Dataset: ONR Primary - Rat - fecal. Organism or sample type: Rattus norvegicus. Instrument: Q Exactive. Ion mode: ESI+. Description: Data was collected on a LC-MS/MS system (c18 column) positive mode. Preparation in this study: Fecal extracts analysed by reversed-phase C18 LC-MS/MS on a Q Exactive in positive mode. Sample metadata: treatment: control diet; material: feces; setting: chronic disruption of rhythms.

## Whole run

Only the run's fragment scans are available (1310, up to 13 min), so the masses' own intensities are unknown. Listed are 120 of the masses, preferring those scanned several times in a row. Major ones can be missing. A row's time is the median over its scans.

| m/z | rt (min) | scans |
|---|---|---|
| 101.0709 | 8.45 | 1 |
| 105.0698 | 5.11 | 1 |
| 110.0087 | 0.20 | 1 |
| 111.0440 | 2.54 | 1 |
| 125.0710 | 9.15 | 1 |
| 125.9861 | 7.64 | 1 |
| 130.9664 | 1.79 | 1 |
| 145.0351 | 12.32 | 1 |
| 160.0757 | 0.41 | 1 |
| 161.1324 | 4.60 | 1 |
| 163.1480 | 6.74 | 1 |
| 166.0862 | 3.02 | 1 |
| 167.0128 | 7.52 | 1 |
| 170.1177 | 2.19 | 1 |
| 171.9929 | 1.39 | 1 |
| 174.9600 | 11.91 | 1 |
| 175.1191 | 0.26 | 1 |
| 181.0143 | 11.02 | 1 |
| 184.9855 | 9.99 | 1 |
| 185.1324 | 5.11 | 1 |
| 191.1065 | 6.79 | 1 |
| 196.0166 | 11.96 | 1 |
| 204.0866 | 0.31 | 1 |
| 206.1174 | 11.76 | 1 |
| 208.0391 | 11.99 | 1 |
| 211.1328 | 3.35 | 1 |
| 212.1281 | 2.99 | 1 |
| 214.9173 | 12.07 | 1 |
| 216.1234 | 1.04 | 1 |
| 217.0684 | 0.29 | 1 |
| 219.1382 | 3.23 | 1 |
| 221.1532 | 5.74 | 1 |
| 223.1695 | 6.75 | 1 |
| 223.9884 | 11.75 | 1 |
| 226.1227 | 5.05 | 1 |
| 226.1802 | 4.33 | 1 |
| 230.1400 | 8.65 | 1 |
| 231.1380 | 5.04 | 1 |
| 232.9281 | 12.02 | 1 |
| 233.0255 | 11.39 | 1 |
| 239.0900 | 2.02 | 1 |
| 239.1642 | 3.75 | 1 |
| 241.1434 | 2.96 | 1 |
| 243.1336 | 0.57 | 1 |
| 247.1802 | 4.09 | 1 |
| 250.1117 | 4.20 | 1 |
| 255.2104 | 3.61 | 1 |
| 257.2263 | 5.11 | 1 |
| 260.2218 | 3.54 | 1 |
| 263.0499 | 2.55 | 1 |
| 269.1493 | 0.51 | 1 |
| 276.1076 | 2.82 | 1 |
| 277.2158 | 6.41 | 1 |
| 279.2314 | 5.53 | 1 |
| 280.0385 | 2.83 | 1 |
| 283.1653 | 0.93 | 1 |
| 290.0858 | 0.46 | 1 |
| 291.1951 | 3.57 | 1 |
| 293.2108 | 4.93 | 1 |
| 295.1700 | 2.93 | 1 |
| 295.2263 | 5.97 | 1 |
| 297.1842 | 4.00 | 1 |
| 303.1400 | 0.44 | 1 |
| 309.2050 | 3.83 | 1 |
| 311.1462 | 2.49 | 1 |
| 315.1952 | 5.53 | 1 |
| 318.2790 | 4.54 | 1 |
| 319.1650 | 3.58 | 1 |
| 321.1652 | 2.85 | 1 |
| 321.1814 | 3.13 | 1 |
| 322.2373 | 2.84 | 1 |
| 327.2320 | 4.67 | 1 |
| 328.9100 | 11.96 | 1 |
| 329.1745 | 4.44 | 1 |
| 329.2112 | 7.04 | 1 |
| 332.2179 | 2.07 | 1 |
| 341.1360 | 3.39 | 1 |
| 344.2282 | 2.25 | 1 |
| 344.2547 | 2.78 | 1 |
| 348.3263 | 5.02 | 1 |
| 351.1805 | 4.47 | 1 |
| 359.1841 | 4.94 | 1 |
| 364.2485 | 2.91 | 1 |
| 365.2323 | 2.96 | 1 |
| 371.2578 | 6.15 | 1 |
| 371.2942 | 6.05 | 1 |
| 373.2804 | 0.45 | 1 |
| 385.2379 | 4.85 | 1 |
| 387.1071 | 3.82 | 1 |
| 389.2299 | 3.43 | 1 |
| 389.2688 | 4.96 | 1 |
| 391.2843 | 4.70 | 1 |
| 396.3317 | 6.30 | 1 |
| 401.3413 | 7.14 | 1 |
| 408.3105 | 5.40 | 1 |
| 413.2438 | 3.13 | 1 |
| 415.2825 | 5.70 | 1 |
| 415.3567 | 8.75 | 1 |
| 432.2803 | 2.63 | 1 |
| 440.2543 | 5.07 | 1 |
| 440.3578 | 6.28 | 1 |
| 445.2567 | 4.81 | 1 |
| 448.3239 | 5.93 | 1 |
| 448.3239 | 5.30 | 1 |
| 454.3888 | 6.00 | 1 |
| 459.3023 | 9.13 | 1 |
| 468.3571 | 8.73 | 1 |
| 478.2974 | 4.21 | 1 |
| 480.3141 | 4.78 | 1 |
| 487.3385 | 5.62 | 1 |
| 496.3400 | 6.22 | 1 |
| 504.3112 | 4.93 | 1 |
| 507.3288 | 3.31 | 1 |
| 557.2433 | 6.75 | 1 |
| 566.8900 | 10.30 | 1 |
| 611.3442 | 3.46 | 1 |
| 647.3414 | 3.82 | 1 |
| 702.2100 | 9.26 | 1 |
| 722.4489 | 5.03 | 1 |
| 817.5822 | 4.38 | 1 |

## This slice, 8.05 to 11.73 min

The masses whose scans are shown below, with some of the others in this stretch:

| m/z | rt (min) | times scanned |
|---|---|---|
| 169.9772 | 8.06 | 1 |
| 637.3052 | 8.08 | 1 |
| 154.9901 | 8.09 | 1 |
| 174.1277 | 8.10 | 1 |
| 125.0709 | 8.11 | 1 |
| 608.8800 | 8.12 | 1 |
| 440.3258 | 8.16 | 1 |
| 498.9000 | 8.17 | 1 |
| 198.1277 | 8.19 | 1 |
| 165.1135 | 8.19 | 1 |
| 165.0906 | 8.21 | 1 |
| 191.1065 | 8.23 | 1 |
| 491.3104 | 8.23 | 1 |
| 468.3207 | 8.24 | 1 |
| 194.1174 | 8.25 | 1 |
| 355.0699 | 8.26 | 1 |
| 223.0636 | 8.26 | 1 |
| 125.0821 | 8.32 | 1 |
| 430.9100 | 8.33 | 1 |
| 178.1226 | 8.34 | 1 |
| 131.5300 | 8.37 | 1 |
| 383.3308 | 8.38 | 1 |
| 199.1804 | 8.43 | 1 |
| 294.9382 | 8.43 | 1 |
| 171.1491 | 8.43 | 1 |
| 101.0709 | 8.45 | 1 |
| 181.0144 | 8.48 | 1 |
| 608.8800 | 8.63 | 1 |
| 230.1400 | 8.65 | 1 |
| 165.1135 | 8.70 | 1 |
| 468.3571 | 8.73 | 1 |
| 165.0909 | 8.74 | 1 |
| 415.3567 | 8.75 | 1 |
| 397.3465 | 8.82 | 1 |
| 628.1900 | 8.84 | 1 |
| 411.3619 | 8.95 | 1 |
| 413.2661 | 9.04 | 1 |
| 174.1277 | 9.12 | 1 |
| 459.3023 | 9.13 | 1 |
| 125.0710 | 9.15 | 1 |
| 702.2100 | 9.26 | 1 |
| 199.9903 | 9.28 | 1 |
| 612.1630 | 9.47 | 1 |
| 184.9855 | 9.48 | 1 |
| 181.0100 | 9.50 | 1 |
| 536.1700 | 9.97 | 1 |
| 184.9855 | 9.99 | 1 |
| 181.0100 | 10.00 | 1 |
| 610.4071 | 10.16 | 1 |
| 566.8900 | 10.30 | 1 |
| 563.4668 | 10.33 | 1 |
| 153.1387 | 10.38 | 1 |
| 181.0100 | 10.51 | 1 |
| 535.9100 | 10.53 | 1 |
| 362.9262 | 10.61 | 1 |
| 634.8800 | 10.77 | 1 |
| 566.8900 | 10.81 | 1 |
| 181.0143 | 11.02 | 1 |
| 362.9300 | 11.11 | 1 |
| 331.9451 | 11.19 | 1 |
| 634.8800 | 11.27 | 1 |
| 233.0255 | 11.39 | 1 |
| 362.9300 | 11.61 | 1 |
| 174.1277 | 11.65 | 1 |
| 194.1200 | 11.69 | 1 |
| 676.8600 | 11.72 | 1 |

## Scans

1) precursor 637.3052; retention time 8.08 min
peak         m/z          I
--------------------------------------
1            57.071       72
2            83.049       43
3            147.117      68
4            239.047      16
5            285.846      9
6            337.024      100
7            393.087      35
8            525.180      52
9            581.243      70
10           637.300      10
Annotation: [M+H]+ of C33H50O8P2; best candidate, uncertain: CC(C)(C)c1ccc(OP2(=O)OCC3(CO2)COP(=O)(Oc2ccc(C(C)(C)C)cc2C(C)(C)C)OC3)c(C(C)(C)C)c1.
Candidates for C33H50O8P2 [M+H]+, with the chance of each: 0.63 CC(C)(C)c1ccc(OP2(=O)OCC3(CO2)COP(=O)(Oc2ccc(C(C)(C)C)cc2C(C)(C)C)OC3)c(C(C)(C)C)c1 | 0.37 none of these
Peak formulas, by exact mass: 637.300: precursor | 581.243: C29H43O8P2+ loss of C4H8 | 525.180: C25H35O8P2+ loss of C8H16 | 393.087: C15H23O8P2+ | 337.024: C11H15O8P2+ | 239.047: C11H12O4P+ | 147.117: C11H15+ | 83.049: C5H7O+ | 57.071: C4H9+

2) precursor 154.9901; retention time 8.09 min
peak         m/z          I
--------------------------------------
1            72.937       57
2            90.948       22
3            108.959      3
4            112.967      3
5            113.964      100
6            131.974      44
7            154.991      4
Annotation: Likely inorganic or metal-containing ion.

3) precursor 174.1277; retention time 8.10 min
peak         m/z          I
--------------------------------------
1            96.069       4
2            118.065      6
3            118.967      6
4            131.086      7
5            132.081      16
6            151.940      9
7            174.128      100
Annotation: Likely formula C12H15N ([M+H]+, ion C12H16N+).
Peak formulas, by exact mass: 174.128: precursor | 132.081: C9H10N+ loss of C3H6 | 131.086: C10H11+ loss of C2H5N | 118.065: C8H8N+ loss of C4H8

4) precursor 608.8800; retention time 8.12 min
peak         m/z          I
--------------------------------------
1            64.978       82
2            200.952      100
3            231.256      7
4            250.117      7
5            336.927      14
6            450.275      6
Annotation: Likely inorganic or metal-containing ion.

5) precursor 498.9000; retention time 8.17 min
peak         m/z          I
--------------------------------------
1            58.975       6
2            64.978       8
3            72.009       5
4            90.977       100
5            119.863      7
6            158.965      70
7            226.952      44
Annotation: Likely salt cluster ion.

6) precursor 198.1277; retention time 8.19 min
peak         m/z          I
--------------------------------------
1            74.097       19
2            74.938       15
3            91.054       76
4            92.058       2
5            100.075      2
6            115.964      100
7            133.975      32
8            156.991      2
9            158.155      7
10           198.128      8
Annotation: The ion is C14H16N+. Some main peaks are unassigned, so the spectrum may be mixed.

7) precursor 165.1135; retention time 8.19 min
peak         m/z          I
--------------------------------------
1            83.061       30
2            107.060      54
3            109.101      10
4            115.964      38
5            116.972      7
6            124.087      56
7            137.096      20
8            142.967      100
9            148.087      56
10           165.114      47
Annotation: Tentative composition C8H13N4+.
Peak formulas, by exact mass: 165.114: precursor | 148.087: C8H10N3+ loss of NH3 | 124.087: C6H10N3+ loss of C2H3N | 107.060: C6H7N2+ loss of C2H6N2 | 83.061: C4H7N2+ loss of C4H6N2

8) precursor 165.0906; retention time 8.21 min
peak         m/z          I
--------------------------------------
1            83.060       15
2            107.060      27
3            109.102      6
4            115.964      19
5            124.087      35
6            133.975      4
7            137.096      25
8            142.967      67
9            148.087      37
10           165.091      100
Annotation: Likely formula C10H12O2 ([M+H]+, ion C10H13O2+).

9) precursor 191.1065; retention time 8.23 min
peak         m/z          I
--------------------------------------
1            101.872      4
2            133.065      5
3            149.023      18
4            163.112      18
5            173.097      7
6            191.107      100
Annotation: Likely formula C12H14O2 ([M+H]+, ion C12H15O2+).
Candidates for C12H14O2 [M+H]+, with the chance of each: 0.41 Ligustilide, CCCC=C1OC(=O)C2=C1CCC=C2 | 0.07 4-methyl-2-oxatricyclo[5.4.1.04,12]dodeca-8,10-dien-6-one, CC12COC3C=CC=CC(C(=O)C1)C32 | 0.07 2-cyclopentyl-6-methylcyclohexa-2,5-diene-1,4-dione, CC1=CC(=O)C=C(C2CCCC2)C1=O | 0.45 none of these
Peak formulas, by exact mass: 191.107: precursor | 173.097: C12H13O+ loss of H2O | 163.112: C11H15O+ loss of CO | 133.065: C9H9O+ loss of C3H6O

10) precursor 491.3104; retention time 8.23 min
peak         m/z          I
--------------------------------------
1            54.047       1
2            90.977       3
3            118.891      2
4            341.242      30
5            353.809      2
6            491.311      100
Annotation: Ranked ion formulas (unconfirmed): C29H48O2PS+, score 0.09. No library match.

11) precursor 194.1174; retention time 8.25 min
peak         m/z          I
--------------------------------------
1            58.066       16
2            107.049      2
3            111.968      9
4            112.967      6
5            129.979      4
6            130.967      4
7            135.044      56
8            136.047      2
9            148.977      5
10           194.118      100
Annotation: Likely formula C11H16NO2 ([M]+, ion C11H16NO2+).
Candidates for C11H16NO2 [M]+, with the chance of each: 0.53 (4-carboxyphenyl)methyl-trimethylazanium, C[N+](C)(C)Cc1ccc(C(=O)O)cc1 | 0.47 none of these
Peak formulas, by exact mass: 194.118: precursor | 135.044: C8H7O2+ loss of C3H9N | 58.066: C3H8N+ loss of C8H8O2

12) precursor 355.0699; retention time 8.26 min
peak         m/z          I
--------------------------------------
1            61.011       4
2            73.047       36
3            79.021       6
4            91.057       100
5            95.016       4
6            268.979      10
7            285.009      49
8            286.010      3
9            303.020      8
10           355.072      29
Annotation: Likely siloxane background ion.

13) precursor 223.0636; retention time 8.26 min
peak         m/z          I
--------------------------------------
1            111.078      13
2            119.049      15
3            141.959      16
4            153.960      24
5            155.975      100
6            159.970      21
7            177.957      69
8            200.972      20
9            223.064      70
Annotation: Likely inorganic or metal-containing ion.

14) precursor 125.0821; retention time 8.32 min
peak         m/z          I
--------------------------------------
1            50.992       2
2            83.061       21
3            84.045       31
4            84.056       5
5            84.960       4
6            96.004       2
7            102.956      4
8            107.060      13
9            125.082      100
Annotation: Tentative composition C5H9N4+.

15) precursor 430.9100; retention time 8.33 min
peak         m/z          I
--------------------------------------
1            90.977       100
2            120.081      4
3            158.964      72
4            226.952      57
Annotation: Likely salt cluster ion.

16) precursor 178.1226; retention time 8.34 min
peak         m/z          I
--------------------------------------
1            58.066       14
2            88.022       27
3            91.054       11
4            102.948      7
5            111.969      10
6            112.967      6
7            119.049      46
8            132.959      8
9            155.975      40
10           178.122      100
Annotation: The ion is C11H16NO+.

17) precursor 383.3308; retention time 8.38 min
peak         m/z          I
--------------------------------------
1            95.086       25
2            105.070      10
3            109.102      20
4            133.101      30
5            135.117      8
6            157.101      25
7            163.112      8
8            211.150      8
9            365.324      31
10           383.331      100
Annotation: The ion is C27H43O+. Class: Steroids and steroid derivatives.
Peak formulas, by exact mass: 383.331: precursor | 163.112: C11H15O+ | 157.101: C12H13+ | 135.117: C10H15+ | 133.101: C10H13+ | 109.102: C8H13+ | 105.070: C8H9+ | 95.086: C7H11+

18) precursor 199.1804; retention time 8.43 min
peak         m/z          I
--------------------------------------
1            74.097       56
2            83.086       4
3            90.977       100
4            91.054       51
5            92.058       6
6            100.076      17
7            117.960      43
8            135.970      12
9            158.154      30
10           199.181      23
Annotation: Tentative composition C11H23N2O+. Class: Organic carbonic acids and derivatives.
Candidates for C11H22N2O [M+H]+, with the chance of each: 0.49 3-cyclohexyl-1,1-diethylurea, CCN(CC)C(=O)NC1CCCCC1 | 0.51 none of these
Peak formulas, by exact mass: 199.181: precursor | 158.154: C9H20NO+ loss of C2H3N | 100.076: C5H10NO+ loss of C6H13N | 91.054: C7H7+ | 74.097: C4H12N+ loss of C7H11NO

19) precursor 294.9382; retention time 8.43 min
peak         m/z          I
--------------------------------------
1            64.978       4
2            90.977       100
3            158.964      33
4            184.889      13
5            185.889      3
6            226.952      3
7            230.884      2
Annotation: Likely salt cluster ion.

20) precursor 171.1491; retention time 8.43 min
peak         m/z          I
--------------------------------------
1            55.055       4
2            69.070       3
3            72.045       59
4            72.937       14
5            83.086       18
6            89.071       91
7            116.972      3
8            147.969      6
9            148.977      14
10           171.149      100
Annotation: [M+H]+ of C9H18N2O; best candidate, uncertain: 3-Cyclohexyl-1,1-dimethylurea, CN(C)C(=O)NC1CCCCC1.
Candidates for C9H18N2O [M+H]+, with the chance of each: 0.59 3-Cyclohexyl-1,1-dimethylurea, CN(C)C(=O)NC1CCCCC1 | 0.41 none of these
Peak formulas, by exact mass: 171.149: precursor | 89.071: C3H9N2O+ loss of C6H10 | 83.086: C6H11+ loss of C3H8N2O | 72.045: C3H6NO+ loss of C6H13N | 55.055: C4H7+ loss of C5H12N2O

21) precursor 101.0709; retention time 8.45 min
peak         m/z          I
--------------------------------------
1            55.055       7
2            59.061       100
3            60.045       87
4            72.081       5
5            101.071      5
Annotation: Tentative composition C4H9N2O+.
Peak formulas, by exact mass: 101.071: precursor | 60.045: C2H6NO+ loss of C2H3N | 59.061: C2H7N2+ loss of C2H2O

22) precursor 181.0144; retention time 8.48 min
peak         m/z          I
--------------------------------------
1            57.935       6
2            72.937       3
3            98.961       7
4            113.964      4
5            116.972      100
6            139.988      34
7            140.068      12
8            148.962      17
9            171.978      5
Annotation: Likely inorganic or metal-containing ion.

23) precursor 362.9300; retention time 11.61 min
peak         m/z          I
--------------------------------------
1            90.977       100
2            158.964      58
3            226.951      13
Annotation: Likely salt cluster ion.

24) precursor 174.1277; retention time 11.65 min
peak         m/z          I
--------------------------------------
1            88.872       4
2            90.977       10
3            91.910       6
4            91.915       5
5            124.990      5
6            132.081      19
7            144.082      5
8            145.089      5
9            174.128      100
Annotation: [M+H]+ of C12H15N; best candidate, uncertain: 2,2,4-Trimethyl-1,2-dihydroquinoline, CC1=CC(C)(C)Nc2ccccc21.
Candidates for C12H15N [M+H]+, with the chance of each: 0.51 2,2,4-Trimethyl-1,2-dihydroquinoline, CC1=CC(C)(C)Nc2ccccc21 | 0.07 CC1Cc2cccc3c2N1C(C)C3 | 0.04 6-(3-methylphenyl)-2,3,4,5-tetrahydropyridine, Cc1cccc(C2=NCCCC2)c1 | 0.38 none of these
Peak formulas, by exact mass: 174.128: precursor | 145.089: C10H11N+• | 144.082: C10H10N+ loss of C2H6 | 132.081: C9H10N+ loss of C3H6

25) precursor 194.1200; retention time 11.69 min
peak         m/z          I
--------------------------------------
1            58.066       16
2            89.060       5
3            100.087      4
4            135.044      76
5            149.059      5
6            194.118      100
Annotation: Likely formula C11H15NO2 ([M+H]+, ion C11H16NO2+).
Peak formulas, by exact mass: 194.118: precursor | 149.059: C9H9O2+ loss of C2H7N | 135.044: C8H7O2+ loss of C3H9N | 58.066: C3H8N+ loss of C8H8O2

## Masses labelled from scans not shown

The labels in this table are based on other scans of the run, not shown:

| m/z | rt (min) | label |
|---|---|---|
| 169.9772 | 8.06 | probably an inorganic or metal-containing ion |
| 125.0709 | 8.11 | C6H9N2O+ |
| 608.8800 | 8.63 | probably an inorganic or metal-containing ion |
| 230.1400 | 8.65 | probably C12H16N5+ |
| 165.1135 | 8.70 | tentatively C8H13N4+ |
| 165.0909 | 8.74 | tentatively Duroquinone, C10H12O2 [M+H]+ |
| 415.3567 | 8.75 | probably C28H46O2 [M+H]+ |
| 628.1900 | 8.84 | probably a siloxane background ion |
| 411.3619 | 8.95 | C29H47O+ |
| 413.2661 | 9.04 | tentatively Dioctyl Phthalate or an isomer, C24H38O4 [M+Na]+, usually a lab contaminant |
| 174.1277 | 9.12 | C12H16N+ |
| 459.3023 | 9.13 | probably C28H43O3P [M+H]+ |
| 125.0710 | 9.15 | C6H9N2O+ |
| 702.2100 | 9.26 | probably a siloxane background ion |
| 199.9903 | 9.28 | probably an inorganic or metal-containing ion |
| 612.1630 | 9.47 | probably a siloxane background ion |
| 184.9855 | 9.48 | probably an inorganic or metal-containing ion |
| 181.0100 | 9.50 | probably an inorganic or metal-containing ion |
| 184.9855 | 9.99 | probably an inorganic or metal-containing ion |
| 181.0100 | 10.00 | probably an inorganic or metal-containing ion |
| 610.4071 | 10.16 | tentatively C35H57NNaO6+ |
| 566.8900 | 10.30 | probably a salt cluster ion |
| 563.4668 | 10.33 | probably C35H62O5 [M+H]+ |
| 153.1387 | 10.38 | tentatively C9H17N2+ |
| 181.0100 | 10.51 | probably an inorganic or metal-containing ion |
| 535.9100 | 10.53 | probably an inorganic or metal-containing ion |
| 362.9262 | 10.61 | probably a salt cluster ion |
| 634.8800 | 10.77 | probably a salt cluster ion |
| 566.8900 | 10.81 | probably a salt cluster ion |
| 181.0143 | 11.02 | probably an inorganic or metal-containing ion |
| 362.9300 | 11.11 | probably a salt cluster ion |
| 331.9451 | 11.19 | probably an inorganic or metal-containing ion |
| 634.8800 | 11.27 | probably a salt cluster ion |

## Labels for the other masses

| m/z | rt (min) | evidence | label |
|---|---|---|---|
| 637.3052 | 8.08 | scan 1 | tentatively CC(C)(C)c1ccc(OP2(=O)OCC3(CO2)COP(=O)(Oc2ccc(C(C)(C)C)cc2C(C)(C)C)OC3)c(C(C)(C)C)c1, C33H50O8P2 [M+H]+, usually a lab contaminant |
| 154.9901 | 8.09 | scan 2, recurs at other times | probably an inorganic or metal-containing ion (perhaps background, or a peak's tail) |
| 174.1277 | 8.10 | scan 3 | probably C12H15N [M+H]+ |
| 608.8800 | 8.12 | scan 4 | probably an inorganic or metal-containing ion |
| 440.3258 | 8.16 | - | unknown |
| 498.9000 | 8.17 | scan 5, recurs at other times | probably a salt cluster ion (perhaps background, or a peak's tail) |
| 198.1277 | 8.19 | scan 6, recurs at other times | probably C14H16N+ (the spectrum may be mixed) (perhaps background, or a peak's tail) |
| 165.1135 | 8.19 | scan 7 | tentatively C8H13N4+ |
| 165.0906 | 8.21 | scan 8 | probably C10H12O2 [M+H]+ |
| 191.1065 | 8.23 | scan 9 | probably C12H14O2 [M+H]+ |
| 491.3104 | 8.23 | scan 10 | unknown |
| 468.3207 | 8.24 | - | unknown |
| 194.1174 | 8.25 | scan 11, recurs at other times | probably C11H16NO2 [M]+ (perhaps background, or a peak's tail) |
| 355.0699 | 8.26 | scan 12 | probably a siloxane background ion |
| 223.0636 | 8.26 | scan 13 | probably an inorganic or metal-containing ion |
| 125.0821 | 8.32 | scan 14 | tentatively C5H9N4+ |
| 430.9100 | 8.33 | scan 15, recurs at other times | probably a salt cluster ion (perhaps background, or a peak's tail) |
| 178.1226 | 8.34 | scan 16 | probably C11H16NO+ |
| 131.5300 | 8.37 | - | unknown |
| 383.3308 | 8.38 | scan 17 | C27H43O+ |
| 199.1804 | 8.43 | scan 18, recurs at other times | tentatively C11H23N2O+ (perhaps background, or a peak's tail) |
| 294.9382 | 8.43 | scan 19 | probably a salt cluster ion |
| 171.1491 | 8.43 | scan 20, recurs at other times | tentatively 3-Cyclohexyl-1,1-dimethylurea, C9H18N2O [M+H]+ (perhaps background, or a peak's tail) |
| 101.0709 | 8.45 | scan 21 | tentatively C4H9N2O+ |
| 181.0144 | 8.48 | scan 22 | probably an inorganic or metal-containing ion |
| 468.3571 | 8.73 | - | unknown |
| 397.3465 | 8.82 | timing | probably [M+H-H2O]+ of the molecule that gives 415.3567 (C28H46O2) |
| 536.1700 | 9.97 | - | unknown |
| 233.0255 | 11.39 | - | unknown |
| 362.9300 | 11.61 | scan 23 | probably a salt cluster ion |
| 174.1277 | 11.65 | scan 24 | tentatively 2,2,4-Trimethyl-1,2-dihydroquinoline, C12H15N [M+H]+, usually a lab contaminant |
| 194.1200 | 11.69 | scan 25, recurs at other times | probably C11H15NO2 [M+H]+ (perhaps background, or a peak's tail) |
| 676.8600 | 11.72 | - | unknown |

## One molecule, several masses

- At 8.75 min, 2 masses probably come from one molecule, C28H46O2: 415.3567 [M+H]+ and 397.3465 [M+H-H2O]+.